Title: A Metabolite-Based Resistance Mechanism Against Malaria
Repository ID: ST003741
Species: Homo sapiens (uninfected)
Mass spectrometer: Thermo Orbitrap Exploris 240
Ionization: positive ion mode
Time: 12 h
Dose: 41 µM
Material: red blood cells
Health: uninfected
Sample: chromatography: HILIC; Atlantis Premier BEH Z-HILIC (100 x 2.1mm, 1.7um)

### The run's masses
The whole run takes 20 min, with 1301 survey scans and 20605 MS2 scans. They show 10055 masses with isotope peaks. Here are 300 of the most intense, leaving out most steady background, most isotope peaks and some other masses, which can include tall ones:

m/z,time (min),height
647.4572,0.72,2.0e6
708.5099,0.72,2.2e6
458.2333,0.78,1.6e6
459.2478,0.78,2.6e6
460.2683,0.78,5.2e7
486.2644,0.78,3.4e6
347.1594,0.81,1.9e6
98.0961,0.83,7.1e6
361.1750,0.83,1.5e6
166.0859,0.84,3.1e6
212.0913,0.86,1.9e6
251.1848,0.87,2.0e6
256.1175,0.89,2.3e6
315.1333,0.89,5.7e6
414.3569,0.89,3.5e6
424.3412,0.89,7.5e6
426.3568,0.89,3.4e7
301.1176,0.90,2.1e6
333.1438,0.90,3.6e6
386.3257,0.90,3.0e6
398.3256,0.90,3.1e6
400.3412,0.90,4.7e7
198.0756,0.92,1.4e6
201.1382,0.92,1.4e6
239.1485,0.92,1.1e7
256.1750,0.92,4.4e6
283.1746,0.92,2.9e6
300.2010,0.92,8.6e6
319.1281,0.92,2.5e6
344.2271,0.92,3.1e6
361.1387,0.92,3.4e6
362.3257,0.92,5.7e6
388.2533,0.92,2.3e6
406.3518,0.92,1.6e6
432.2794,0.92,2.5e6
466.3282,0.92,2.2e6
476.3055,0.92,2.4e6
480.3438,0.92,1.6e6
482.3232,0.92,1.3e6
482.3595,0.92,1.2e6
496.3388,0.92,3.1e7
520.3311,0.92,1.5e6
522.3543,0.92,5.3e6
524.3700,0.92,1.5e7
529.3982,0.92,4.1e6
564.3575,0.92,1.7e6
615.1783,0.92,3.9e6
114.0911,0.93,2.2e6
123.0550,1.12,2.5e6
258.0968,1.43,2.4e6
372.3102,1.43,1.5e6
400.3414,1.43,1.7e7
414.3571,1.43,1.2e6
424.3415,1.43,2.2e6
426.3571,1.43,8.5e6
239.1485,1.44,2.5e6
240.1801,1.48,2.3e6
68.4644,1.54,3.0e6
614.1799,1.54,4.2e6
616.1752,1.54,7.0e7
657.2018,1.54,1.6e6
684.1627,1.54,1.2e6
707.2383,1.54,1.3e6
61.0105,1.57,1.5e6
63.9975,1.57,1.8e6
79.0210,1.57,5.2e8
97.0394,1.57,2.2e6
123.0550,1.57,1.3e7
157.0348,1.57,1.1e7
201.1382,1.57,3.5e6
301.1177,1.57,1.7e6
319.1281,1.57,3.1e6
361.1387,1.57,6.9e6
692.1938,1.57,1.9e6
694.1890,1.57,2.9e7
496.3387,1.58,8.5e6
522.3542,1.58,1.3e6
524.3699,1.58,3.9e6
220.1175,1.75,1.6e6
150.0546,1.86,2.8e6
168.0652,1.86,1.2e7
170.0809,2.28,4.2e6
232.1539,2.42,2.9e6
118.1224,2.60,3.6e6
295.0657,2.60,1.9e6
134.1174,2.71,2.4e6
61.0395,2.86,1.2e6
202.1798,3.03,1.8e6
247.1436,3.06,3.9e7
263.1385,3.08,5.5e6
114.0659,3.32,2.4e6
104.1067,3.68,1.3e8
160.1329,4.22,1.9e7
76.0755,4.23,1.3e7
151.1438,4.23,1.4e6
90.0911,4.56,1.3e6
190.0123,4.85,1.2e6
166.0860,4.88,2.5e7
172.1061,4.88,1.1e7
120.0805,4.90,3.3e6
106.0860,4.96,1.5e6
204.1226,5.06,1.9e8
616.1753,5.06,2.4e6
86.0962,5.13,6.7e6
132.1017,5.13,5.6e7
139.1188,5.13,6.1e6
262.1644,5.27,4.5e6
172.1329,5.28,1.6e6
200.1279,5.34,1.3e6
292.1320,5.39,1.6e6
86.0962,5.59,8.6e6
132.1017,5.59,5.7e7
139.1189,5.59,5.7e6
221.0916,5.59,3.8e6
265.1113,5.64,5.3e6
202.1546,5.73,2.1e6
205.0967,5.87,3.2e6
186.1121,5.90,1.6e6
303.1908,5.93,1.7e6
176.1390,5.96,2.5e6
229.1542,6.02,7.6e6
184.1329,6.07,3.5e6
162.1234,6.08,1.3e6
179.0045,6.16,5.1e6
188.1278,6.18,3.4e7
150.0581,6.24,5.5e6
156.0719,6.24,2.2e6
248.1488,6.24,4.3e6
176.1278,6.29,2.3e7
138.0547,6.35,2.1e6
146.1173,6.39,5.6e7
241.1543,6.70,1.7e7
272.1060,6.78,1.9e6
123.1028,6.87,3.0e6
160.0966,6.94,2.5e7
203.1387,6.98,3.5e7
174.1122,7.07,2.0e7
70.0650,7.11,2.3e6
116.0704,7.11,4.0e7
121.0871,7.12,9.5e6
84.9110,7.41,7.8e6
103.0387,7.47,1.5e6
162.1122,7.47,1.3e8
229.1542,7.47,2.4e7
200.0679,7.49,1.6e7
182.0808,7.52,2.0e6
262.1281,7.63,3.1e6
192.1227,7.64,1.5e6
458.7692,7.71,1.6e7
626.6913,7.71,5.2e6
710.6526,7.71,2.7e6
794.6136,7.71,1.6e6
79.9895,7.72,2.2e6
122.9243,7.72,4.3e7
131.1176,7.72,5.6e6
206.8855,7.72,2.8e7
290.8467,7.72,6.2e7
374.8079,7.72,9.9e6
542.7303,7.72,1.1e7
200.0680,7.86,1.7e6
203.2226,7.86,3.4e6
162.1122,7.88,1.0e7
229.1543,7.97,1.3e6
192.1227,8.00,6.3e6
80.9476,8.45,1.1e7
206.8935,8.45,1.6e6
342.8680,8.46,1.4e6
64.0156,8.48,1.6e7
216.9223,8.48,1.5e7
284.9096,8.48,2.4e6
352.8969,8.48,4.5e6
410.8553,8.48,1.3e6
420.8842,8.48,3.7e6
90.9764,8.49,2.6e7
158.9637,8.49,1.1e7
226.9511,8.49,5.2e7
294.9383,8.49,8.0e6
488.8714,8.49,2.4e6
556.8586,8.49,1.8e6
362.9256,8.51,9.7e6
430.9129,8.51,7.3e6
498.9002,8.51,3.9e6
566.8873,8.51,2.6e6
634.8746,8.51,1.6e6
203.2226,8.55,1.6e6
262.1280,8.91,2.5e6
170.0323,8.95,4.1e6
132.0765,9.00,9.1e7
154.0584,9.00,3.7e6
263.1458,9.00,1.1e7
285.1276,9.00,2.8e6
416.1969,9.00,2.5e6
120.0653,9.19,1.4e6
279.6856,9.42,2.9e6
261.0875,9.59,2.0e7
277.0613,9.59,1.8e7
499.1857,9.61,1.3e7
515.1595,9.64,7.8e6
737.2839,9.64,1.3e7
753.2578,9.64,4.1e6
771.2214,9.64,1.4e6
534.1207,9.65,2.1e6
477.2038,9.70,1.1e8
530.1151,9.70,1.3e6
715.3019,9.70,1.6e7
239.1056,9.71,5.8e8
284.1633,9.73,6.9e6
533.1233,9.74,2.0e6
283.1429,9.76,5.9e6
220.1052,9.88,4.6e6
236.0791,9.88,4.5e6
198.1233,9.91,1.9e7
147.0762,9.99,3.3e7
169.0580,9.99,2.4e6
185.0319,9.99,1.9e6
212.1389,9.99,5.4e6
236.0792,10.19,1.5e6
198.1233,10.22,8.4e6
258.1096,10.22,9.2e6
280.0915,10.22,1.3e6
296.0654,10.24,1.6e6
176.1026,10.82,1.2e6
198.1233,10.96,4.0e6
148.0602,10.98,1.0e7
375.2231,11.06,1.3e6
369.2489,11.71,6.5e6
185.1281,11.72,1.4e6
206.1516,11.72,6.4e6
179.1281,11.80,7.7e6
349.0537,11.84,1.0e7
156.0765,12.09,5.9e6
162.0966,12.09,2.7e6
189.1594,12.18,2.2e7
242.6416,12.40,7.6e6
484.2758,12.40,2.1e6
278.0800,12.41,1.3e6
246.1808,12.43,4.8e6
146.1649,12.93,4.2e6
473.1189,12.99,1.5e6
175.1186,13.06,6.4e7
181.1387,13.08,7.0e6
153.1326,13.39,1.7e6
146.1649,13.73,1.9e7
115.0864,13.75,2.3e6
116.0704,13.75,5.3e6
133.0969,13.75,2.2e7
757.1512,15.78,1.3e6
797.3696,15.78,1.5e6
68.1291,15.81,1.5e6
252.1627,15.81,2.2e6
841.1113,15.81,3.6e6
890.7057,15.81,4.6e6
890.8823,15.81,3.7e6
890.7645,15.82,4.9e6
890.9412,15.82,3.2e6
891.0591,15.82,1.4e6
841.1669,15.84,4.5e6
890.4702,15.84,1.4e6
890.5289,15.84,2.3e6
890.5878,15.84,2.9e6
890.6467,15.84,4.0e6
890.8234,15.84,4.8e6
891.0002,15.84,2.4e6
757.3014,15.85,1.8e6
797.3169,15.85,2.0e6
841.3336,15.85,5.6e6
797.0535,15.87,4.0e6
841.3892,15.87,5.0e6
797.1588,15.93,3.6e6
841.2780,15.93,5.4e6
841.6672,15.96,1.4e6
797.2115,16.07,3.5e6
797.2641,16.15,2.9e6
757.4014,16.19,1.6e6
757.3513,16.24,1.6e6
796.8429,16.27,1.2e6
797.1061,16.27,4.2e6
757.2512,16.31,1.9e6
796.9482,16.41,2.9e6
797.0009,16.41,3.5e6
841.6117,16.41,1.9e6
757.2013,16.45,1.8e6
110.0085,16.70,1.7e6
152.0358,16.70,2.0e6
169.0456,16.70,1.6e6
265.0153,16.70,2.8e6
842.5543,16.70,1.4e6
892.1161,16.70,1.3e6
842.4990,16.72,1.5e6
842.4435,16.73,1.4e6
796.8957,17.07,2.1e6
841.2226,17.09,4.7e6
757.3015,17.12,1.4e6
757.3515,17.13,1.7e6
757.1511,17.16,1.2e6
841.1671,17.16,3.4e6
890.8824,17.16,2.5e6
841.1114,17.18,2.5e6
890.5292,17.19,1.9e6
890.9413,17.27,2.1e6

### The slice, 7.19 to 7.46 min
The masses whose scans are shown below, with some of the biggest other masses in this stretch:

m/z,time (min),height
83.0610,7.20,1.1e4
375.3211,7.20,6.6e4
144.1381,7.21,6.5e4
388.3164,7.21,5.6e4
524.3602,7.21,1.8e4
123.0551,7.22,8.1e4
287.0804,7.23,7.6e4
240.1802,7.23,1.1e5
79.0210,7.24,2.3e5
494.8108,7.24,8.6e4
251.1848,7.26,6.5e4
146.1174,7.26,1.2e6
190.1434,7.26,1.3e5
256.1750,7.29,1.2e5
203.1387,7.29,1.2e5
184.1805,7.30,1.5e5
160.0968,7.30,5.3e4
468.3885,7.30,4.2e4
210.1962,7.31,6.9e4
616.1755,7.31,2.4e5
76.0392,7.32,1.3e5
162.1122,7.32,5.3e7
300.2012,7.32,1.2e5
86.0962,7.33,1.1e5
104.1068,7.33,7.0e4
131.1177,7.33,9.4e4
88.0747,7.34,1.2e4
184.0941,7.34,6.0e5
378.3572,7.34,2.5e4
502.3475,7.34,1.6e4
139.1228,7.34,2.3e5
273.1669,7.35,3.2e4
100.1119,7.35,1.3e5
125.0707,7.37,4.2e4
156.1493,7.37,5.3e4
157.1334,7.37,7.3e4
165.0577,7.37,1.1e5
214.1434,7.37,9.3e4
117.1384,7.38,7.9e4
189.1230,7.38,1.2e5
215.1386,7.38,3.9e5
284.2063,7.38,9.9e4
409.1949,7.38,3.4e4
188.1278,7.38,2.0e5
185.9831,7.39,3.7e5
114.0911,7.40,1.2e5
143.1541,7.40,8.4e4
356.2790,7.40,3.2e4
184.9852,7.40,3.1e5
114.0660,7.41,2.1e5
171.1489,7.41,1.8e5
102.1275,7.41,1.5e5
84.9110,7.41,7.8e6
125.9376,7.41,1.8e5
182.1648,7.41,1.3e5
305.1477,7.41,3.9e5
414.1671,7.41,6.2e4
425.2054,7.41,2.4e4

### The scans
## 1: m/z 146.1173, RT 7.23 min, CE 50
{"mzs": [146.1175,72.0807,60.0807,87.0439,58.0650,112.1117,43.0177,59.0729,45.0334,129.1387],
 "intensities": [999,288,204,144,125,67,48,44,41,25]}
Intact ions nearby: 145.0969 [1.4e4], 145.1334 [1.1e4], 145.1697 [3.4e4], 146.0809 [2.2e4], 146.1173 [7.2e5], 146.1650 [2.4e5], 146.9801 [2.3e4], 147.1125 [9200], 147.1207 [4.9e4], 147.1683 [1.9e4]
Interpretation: Ion formula C7H16NO2+; adduct and structure open. (p = 1.00).
Chance of each structure for C7H16NO2 [M]+:
1-carboxypropan-2-yl(trimethyl)azanium, CC(CC(=O)O)[N+](C)(C)C: 0.26
2-carboxypropyl(trimethyl)azanium, CC(C[N+](C)(C)C)C(=O)O: 0.05
Deoxycarnitine, C[N+](C)(C)CCCC(=O)O: 0.05
(2-hydroxy-3-oxobutyl)-trimethylazanium, CC(=O)C(O)C[N+](C)(C)C: 0.04
1-acetyloxyethyl(trimethyl)azanium, CC(=O)OC(C)[N+](C)(C)C: 0.04
something else: 0.56

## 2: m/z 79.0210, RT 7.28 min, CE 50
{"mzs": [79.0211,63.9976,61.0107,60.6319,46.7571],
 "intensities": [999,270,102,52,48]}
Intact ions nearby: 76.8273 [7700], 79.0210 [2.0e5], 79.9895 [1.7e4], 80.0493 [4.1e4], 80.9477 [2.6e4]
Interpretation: Precursor loses H2O to 61.0107. Dimethyl sulfoxide, C[S+](C)[O-]; C2H6OS, [M+H]+. No standard was run. (p = 0.90).
Chance of each structure for C2H6OS [M+H]+:
Dimethyl sulfoxide, C[S+](C)[O-]: 0.90
something else: 0.10

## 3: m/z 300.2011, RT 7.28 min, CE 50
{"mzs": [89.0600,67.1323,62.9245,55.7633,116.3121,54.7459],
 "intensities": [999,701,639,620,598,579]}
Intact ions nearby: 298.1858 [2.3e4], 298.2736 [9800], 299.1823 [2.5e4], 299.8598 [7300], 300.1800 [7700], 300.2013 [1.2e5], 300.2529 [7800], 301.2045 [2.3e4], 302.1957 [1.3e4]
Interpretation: Ion formula C12H30NO7+; adduct and structure open. Another ion of the same compound would help confirm this. Some main peaks are unassigned, so the spectrum may be mixed.

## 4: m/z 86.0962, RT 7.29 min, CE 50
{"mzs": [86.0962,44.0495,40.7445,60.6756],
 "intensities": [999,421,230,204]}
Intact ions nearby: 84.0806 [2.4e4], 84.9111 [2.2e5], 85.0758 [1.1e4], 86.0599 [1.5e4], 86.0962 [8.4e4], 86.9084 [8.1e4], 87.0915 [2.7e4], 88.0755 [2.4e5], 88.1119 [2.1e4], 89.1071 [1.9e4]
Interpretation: Precursor loses C3H6 to 44.0495. Ion formula C5H12N+; adduct and structure open. A better scan would help confirm this.

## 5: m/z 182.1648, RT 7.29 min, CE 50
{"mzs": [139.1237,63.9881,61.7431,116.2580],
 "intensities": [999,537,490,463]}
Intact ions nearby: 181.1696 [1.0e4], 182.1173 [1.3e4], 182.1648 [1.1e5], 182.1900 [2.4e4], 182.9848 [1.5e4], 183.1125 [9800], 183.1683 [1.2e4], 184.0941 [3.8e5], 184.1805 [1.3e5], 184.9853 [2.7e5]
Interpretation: Ion formula C10H20N3+; adduct and structure open. A better scan would help confirm this. Some main peaks are unassigned, so the spectrum may be mixed.

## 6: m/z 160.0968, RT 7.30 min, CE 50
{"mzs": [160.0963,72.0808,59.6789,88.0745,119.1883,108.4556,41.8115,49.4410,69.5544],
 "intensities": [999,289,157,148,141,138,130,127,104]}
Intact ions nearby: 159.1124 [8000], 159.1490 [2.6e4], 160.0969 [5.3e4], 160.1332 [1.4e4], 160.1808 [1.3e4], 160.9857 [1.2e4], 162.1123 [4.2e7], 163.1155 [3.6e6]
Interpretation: Ion formula C7H14NO3+; adduct and structure open.

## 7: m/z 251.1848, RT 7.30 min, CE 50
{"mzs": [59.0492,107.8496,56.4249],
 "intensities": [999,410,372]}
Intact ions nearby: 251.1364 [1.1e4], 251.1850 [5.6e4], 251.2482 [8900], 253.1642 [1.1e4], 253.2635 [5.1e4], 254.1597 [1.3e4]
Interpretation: Ion formula C12H27O5+; adduct and structure open. A better scan would help confirm this. (p = 0.93).
Chance of each structure for C12H26O5 [M+H]+:
Tetrapropylene glycol, CC(O)COC(C)COC(C)COC(C)CO: 0.30
CC(O)COC(C)COCC(C)OCC(C)O: 0.03
something else: 0.67

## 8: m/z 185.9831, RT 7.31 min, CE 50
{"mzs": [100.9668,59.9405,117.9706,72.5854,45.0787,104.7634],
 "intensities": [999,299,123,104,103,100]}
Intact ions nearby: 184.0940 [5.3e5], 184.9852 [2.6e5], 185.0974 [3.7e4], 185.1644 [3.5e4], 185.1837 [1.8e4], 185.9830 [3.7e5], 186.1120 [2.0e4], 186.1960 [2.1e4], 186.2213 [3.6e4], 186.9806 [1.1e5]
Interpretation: Reads as inorganic or metal-containing ion. (p = 0.80)

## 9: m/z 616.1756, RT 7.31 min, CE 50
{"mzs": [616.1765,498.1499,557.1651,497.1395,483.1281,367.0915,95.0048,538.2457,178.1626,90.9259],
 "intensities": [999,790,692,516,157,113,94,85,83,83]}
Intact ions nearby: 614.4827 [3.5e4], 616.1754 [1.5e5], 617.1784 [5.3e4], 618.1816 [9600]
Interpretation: Tentative formulas, best first: C28H30N3O13+, score 0.27. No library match.

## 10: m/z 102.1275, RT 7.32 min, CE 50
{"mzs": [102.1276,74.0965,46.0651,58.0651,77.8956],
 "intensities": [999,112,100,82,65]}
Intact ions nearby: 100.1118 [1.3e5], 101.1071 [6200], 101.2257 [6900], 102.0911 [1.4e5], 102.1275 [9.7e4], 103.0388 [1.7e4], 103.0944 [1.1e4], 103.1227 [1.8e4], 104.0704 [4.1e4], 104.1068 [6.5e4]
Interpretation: Precursor loses C2H4 to 74.0965, C4H8 to 46.0651. Ion C6H16N+, likely [M+H]+ of C6H15N; structure open. (p = 0.87) Class: Organonitrogen compounds. The spectrum may be mixed.
Chance of each structure for C6H15N [M+H]+:
Triethylamine, CCN(CC)CC: 0.41
hexylamine, CCCCCCN: 0.23
methanidyl(pentan-2-yl)azanium, [CH2-][NH2+]C(C)CCC: 0.07
something else: 0.29

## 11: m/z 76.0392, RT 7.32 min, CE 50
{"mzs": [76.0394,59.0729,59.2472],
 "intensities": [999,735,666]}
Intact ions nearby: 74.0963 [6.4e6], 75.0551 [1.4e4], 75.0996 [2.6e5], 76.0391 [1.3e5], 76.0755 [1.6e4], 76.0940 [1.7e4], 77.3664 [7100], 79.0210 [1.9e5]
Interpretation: Best ion formula, uncertain: C2H6NO2+. A better scan would help confirm this. Some main peaks are unassigned, so the spectrum may be mixed.

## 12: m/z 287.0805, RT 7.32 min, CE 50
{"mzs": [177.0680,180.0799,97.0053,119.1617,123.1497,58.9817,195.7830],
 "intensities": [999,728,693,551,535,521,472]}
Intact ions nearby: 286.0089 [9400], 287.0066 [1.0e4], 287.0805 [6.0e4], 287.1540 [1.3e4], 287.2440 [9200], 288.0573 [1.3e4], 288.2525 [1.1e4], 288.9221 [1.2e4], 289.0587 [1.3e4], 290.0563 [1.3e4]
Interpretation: Best ion formula, uncertain: C9H21O6P2+. A better scan would help confirm this. Some main peaks are unassigned, so the spectrum may be mixed.

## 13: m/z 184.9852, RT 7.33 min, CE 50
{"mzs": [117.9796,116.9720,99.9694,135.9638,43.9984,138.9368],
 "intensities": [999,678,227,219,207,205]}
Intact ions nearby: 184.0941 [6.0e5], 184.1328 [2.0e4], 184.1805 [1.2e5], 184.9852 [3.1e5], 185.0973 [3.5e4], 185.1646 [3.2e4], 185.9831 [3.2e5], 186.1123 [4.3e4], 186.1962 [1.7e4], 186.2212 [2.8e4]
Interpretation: Reads as inorganic or metal-containing ion. (p = 0.65)

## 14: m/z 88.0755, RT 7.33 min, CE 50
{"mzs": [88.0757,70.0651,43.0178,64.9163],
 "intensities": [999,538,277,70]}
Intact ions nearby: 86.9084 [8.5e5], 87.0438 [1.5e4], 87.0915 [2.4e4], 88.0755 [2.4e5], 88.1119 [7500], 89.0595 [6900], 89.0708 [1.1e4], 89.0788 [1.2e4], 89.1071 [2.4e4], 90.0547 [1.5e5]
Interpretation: Precursor loses H2O to 70.0651, C2H7N to 43.0178. Ion C4H10NO+, likely [M+H]+ of C4H9NO; structure open. (p = 0.80).
Chance of each structure for C4H9NO [M+H]+:
3-aminobut-3-en-2-ol, C=C(N)C(C)O: 0.15
2-(1-Aziridinyl)ethanol, OCCN1CC1: 0.06
(1-methylaziridin-2-yl)methanol, CN1CC1CO: 0.04
something else: 0.75

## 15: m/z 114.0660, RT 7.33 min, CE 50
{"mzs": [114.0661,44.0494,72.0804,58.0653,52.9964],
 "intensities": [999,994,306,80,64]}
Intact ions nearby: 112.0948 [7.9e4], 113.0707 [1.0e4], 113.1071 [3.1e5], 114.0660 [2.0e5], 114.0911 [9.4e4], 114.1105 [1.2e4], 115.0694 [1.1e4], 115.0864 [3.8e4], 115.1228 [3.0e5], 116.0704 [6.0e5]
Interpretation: Ion C4H8N3O+, likely [M+H]+ of C4H7N3O; structure open. (p = 0.83).
Chance of each structure for C4H7N3O [M+H]+:
Creatinine, CN1CC(=O)NC1=N: 0.37
something else: 0.63

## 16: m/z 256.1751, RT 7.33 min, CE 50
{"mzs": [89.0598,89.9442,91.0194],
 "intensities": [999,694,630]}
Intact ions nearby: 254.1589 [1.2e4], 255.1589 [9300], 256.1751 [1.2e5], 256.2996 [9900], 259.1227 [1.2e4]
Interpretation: Ion formula C10H26NO6+; adduct and structure open. Another ion of the same compound would help confirm this.

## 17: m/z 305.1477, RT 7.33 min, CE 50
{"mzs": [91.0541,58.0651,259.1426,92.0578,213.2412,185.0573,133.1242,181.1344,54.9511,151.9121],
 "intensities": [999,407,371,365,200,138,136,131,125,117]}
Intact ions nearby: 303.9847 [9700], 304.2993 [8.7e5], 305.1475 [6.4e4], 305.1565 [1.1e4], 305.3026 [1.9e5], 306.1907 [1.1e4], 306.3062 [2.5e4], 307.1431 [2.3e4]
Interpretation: Precursor loses CH2O2 to 259.1426. Small ions: 91.0541 C7H7+, 58.0651 C3H8N+. Formula: undetermined. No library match. The spectrum may be mixed.

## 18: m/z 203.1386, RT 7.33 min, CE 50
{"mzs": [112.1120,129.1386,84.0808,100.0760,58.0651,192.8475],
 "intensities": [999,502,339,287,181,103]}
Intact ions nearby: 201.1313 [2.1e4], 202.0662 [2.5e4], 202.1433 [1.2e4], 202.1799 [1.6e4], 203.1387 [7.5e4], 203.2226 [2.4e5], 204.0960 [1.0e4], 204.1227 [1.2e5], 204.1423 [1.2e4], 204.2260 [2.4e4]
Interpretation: Precursor loses C2H2O3 to 129.1386. [M+H]+ of C9H18N2O3; best candidate, uncertain: N-Acetylisoputreanine, CC(=O)NCCCNCCCC(=O)O. (p = 0.55) Class: Carboxylic acids and derivatives. The spectrum may be mixed.
Chance of each structure for C9H18N2O3 [M+H]+:
N-Acetylisoputreanine, CC(=O)NCCCNCCCC(=O)O: 0.55
something else: 0.45

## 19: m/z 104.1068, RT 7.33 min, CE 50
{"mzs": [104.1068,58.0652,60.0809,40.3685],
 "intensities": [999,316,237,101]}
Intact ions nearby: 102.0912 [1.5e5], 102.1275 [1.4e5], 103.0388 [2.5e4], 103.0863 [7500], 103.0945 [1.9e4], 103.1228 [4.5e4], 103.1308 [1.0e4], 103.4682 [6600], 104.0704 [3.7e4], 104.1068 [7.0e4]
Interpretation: Precursor loses C2H6O to 58.0652. Ion formula C5H14NO+; adduct and structure open. (p = 1.00) Class: Organonitrogen compounds.

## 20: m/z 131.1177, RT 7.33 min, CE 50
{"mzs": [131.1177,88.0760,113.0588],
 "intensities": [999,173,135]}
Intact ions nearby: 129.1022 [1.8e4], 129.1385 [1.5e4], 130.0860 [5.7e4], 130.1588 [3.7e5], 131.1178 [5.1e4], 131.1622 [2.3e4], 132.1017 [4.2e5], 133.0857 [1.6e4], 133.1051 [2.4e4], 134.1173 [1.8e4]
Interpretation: Ion C6H15N2O+, likely [M+H]+ of C6H14N2O; structure open. A better scan would help confirm this. (p = 0.82).
Chance of each structure for C6H14N2O [M+H]+:
1-Piperazineethanol, OCCN1CCNCC1: 0.23
something else: 0.77

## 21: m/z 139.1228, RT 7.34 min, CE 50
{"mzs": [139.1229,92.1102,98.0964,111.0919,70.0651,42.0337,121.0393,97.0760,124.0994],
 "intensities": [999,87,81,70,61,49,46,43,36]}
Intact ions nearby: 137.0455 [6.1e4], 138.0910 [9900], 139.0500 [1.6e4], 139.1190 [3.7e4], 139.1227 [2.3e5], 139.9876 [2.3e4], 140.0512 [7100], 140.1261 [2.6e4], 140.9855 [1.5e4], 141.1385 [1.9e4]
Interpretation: Precursor loses C2H4 to 111.0919, C3H6 to 97.0760. Ion formula C8H15N2+; adduct and structure open. (p = 1.00)

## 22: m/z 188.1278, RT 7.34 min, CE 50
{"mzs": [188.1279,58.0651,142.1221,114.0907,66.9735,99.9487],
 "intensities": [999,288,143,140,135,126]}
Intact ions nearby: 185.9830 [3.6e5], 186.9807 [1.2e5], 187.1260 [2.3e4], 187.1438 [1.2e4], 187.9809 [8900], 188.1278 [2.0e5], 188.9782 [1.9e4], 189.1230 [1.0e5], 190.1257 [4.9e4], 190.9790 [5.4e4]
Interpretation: Precursor loses CH2O2 to 142.1221. Ion C9H18NO3+, likely [M+H]+ of C9H17NO3; structure open. (p = 0.78). Class: Carboxylic acids and derivatives.
Chance of each structure for C9H17NO3 [M+H]+:
3-methyl-2-morpholin-4-ylbutanoic acid, CC(C)C(C(=O)O)N1CCOCC1: 0.16
something else: 0.84

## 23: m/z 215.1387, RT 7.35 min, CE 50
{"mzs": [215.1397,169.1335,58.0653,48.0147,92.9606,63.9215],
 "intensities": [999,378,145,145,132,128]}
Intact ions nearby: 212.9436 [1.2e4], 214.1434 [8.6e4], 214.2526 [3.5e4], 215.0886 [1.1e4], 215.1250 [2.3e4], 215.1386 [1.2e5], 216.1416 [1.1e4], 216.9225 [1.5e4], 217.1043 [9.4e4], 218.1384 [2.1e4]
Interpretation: Ion formula C10H19N2O3+; adduct and structure open. (p = 0.94)

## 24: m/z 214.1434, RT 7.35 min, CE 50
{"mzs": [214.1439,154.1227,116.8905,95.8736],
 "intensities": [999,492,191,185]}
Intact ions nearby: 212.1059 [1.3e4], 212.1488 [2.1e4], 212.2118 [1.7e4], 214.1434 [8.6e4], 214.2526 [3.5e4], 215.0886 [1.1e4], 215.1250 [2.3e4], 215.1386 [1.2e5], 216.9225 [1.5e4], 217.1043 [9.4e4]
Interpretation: Ion formula C11H20NO3+; adduct and structure open. (p = 0.93)

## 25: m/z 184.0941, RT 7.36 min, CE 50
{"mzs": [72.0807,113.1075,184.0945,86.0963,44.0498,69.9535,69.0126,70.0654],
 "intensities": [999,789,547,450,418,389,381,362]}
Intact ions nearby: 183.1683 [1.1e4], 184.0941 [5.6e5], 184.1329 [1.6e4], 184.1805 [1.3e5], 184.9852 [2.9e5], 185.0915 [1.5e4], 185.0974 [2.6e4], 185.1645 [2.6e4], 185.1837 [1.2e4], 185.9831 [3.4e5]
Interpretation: Ion C7H15NNaO3+, likely [M+Na]+ of C7H15NO3; structure open. A better scan would help confirm this. (p = 0.73)

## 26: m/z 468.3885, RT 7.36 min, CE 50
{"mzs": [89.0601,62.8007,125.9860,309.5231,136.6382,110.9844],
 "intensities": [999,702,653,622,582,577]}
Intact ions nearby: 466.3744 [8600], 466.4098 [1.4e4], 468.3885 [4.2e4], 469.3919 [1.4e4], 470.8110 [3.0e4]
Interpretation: Best ion formula, uncertain: C24H54NO7+. Some main peaks are unassigned, so the spectrum may be mixed.

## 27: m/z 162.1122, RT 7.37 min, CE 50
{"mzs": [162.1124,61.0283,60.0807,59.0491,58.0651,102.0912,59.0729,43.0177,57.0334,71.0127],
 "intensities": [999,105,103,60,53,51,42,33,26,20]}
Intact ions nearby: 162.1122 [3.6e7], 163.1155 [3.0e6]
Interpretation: Elutes with scan 25, and together they fit one molecule, C7H15NO3, as [M+Na]+ there and [M+H]+ here. Without that clue: Precursor loses C2H4O2 to 102.0912. [M]+ of C7H16NO3; best candidate, uncertain: (2-hydroxy-3-methoxy-3-oxopropyl)-trimethylazanium, COC(=O)C(O)C[N+](C)(C)C. (p = 0.56).
Chance of each structure:
(2-hydroxy-3-methoxy-3-oxopropyl)-trimethylazanium, COC(=O)C(O)C[N+](C)(C)C as [M]+: 0.56
(2-carboxy-2-methoxyethyl)-trimethylazanium, COC(C[N+](C)(C)C)C(=O)[O-] as [M]+: 0.19
Carnitine, C[N+](C)(C)CC(O)CC(=O)O as [M]+: 0.05
something else: 0.20

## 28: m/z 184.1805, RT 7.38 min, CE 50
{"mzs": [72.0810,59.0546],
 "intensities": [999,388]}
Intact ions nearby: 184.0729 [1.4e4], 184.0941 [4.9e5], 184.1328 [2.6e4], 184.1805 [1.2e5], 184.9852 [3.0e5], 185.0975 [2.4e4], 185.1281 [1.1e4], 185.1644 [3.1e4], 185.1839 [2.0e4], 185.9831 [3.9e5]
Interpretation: Ion C10H22N3+, likely [M+H]+ of C10H21N3; structure open. A better scan would help confirm this. (p = 0.71) The spectrum may be mixed.

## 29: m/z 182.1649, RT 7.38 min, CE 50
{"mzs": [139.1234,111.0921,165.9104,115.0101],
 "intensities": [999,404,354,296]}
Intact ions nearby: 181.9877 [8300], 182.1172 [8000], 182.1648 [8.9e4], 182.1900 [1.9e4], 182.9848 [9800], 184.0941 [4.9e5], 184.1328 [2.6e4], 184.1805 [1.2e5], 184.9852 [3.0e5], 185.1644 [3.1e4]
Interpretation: Ion C10H20N3+, likely [M+H]+ of C10H19N3; structure open. (p = 0.87)

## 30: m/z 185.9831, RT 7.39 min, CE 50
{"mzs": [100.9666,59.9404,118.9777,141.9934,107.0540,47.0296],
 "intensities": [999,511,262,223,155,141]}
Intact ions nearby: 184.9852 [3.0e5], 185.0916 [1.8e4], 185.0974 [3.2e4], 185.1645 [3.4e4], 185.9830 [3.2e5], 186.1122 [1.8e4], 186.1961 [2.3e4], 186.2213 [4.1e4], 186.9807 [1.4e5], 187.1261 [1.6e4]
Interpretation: Reads as inorganic or metal-containing ion. (p = 0.80)

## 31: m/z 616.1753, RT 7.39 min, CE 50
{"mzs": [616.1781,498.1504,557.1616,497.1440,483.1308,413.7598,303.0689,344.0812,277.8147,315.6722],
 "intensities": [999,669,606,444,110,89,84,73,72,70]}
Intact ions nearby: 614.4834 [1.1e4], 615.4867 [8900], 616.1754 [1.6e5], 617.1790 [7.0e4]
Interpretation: Tentative formulas, best first: C35H29F3NO4S+, score 0.25. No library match.

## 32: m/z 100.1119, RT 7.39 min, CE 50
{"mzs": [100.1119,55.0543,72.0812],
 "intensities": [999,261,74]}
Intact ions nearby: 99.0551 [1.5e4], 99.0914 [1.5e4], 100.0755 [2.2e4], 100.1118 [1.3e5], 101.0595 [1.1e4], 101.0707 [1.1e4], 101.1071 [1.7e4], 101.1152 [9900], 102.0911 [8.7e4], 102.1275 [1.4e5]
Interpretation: Precursor loses C2H4 to 72.0812, C2H7N to 55.0543. Ion C6H14N+, likely [M+H]+ of C6H13N; structure open. (p = 0.87)

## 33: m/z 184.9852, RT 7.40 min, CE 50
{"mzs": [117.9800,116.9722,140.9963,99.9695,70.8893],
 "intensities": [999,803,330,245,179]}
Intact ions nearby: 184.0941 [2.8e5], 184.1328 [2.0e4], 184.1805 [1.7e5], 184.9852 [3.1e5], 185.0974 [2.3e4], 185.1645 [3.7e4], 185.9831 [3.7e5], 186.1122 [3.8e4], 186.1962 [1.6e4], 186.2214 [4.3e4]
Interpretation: Reads as inorganic or metal-containing ion. (p = 0.65)

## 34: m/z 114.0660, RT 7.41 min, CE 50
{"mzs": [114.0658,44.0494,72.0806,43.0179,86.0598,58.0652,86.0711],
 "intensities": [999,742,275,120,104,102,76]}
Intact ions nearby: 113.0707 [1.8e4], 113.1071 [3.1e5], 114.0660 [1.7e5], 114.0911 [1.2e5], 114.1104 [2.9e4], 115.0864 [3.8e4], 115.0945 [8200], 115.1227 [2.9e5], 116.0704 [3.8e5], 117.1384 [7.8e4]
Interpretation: Precursor loses CO to 86.0711. [M+H]+ of C4H7N3O, probably Creatinine, CN1CC(=O)NC1=N. (p = 0.87). Class: Carboxylic acids and derivatives.
Chance of each structure for C4H7N3O [M+H]+:
Creatinine, CN1CC(=O)NC1=N: 0.87
something else: 0.13

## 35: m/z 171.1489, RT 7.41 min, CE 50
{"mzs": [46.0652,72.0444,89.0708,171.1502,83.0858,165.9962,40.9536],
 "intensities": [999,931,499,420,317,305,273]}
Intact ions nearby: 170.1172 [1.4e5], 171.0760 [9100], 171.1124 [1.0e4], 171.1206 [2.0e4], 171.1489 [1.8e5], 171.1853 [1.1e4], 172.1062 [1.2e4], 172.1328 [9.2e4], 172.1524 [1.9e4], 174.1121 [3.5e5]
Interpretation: [M+H]+ of C9H18N2O, probably 3-Cyclohexyl-1,1-dimethylurea, CN(C)C(=O)NC1CCCCC1. (p = 0.89).
Chance of each structure for C9H18N2O [M+H]+:
3-Cyclohexyl-1,1-dimethylurea, CN(C)C(=O)NC1CCCCC1: 0.89
something else: 0.11

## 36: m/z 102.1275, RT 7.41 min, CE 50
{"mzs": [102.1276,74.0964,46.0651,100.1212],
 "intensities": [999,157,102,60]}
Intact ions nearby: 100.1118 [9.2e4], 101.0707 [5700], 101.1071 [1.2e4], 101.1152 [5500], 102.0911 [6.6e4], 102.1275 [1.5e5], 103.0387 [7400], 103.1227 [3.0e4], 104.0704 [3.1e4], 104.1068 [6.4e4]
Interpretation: Precursor loses C2H4 to 74.0964, C4H8 to 46.0651. Ion C6H16N+, likely [M+H]+ of C6H15N; structure open. (p = 0.84).
Chance of each structure for C6H15N [M+H]+:
Triethylamine, CCN(CC)CC: 0.48
hexylamine, CCCCCCN: 0.09
something else: 0.43

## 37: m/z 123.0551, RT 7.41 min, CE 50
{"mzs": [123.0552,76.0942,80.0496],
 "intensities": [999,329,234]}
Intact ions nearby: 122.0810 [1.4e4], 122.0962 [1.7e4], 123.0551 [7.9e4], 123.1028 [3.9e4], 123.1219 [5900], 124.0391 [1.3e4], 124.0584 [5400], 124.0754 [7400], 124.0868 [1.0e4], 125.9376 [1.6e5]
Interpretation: Precursor loses HNCO to 80.0496. Ion formula C6H7N2O+; adduct and structure open. A better scan would help confirm this.

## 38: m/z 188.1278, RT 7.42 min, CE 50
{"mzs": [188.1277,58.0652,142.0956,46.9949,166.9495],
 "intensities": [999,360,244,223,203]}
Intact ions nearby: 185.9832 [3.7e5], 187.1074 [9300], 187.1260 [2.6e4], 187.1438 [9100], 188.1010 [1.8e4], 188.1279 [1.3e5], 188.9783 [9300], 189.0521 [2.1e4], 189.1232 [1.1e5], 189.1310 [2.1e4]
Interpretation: Best ion formula, uncertain: C9H18NO3+.

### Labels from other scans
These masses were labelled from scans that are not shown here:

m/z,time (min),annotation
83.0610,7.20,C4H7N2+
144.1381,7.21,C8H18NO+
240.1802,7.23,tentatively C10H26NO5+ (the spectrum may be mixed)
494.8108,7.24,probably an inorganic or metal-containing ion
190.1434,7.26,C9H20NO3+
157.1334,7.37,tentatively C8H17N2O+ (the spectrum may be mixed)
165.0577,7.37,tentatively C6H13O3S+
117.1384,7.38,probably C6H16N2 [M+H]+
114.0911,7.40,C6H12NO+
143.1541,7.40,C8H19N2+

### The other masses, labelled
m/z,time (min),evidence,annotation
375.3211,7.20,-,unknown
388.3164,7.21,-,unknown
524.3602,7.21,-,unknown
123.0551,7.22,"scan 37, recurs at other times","probably C6H7N2O+ (perhaps background, or a peak's tail)"
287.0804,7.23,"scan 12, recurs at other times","tentatively C9H21O6P2+ (the spectrum may be mixed) (perhaps background, or a peak's tail)"
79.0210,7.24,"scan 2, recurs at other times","Dimethyl sulfoxide, C2H6OS [M+H]+, usually a lab contaminant (perhaps background, or a peak's tail)"
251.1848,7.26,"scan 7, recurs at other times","probably C12H27O5+ (perhaps background, or a peak's tail)"
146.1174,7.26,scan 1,C7H16NO2+
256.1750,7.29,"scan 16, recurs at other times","probably C10H26NO6+ (perhaps background, or a peak's tail)"
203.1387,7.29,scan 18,"tentatively N-Acetylisoputreanine, C9H18N2O3 [M+H]+ (the spectrum may be mixed)"
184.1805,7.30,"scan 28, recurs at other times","probably C10H21N3 [M+H]+ (the spectrum may be mixed) (perhaps background, or a peak's tail)"
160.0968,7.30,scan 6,probably C7H14NO3+
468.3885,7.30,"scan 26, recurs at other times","tentatively C24H54NO7+ (the spectrum may be mixed) (perhaps background, or a peak's tail)"
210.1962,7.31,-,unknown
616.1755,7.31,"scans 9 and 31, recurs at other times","unknown (perhaps background, or a peak's tail)"
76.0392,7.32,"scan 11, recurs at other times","tentatively C2H6NO2+ (the spectrum may be mixed) (perhaps background, or a peak's tail)"
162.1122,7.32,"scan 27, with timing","tentatively (2-hydroxy-3-methoxy-3-oxopropyl)-trimethylazanium, C7H16NO3 [M]+, though it may just be [M+H]+ of the molecule that gives 184.0941 (C7H15NO3)"
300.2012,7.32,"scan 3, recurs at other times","probably C12H30NO7+ (the spectrum may be mixed) (perhaps background, or a peak's tail)"
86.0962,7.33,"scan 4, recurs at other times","probably C5H12N+ (perhaps background, or a peak's tail)"
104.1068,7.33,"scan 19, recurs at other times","C5H14NO+ (perhaps background, or a peak's tail)"
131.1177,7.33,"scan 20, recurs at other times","probably C6H14N2O [M+H]+ (perhaps background, or a peak's tail)"
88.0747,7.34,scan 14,probably C4H9NO [M+H]+
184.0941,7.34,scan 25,probably C7H15NO3 [M+Na]+
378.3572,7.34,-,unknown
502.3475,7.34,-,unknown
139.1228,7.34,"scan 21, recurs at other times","C8H15N2+ (perhaps background, or a peak's tail)"
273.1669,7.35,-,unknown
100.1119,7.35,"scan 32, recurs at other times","probably C6H13N [M+H]+ (perhaps background, or a peak's tail)"
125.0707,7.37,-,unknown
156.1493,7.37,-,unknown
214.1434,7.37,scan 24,C11H20NO3+
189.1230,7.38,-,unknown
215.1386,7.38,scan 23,C10H19N2O3+
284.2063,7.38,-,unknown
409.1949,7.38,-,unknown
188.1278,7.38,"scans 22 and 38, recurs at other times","probably C9H17NO3 [M+H]+ (perhaps background, or a peak's tail)"
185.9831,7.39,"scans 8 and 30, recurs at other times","probably an inorganic or metal-containing ion (perhaps background, or a peak's tail)"
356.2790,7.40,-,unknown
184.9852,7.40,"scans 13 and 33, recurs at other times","probably an inorganic or metal-containing ion (perhaps background, or a peak's tail)"
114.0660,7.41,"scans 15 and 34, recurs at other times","likely Creatinine, C4H7N3O [M+H]+ (perhaps background, or a peak's tail)"
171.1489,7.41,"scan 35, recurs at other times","likely 3-Cyclohexyl-1,1-dimethylurea, C9H18N2O [M+H]+ (perhaps background, or a peak's tail)"
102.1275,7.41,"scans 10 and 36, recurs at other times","probably C6H15N [M+H]+ (the spectrum may be mixed) (perhaps background, or a peak's tail)"
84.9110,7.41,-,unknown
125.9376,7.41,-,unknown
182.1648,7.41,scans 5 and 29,probably C10H19N3 [M+H]+
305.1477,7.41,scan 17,unknown
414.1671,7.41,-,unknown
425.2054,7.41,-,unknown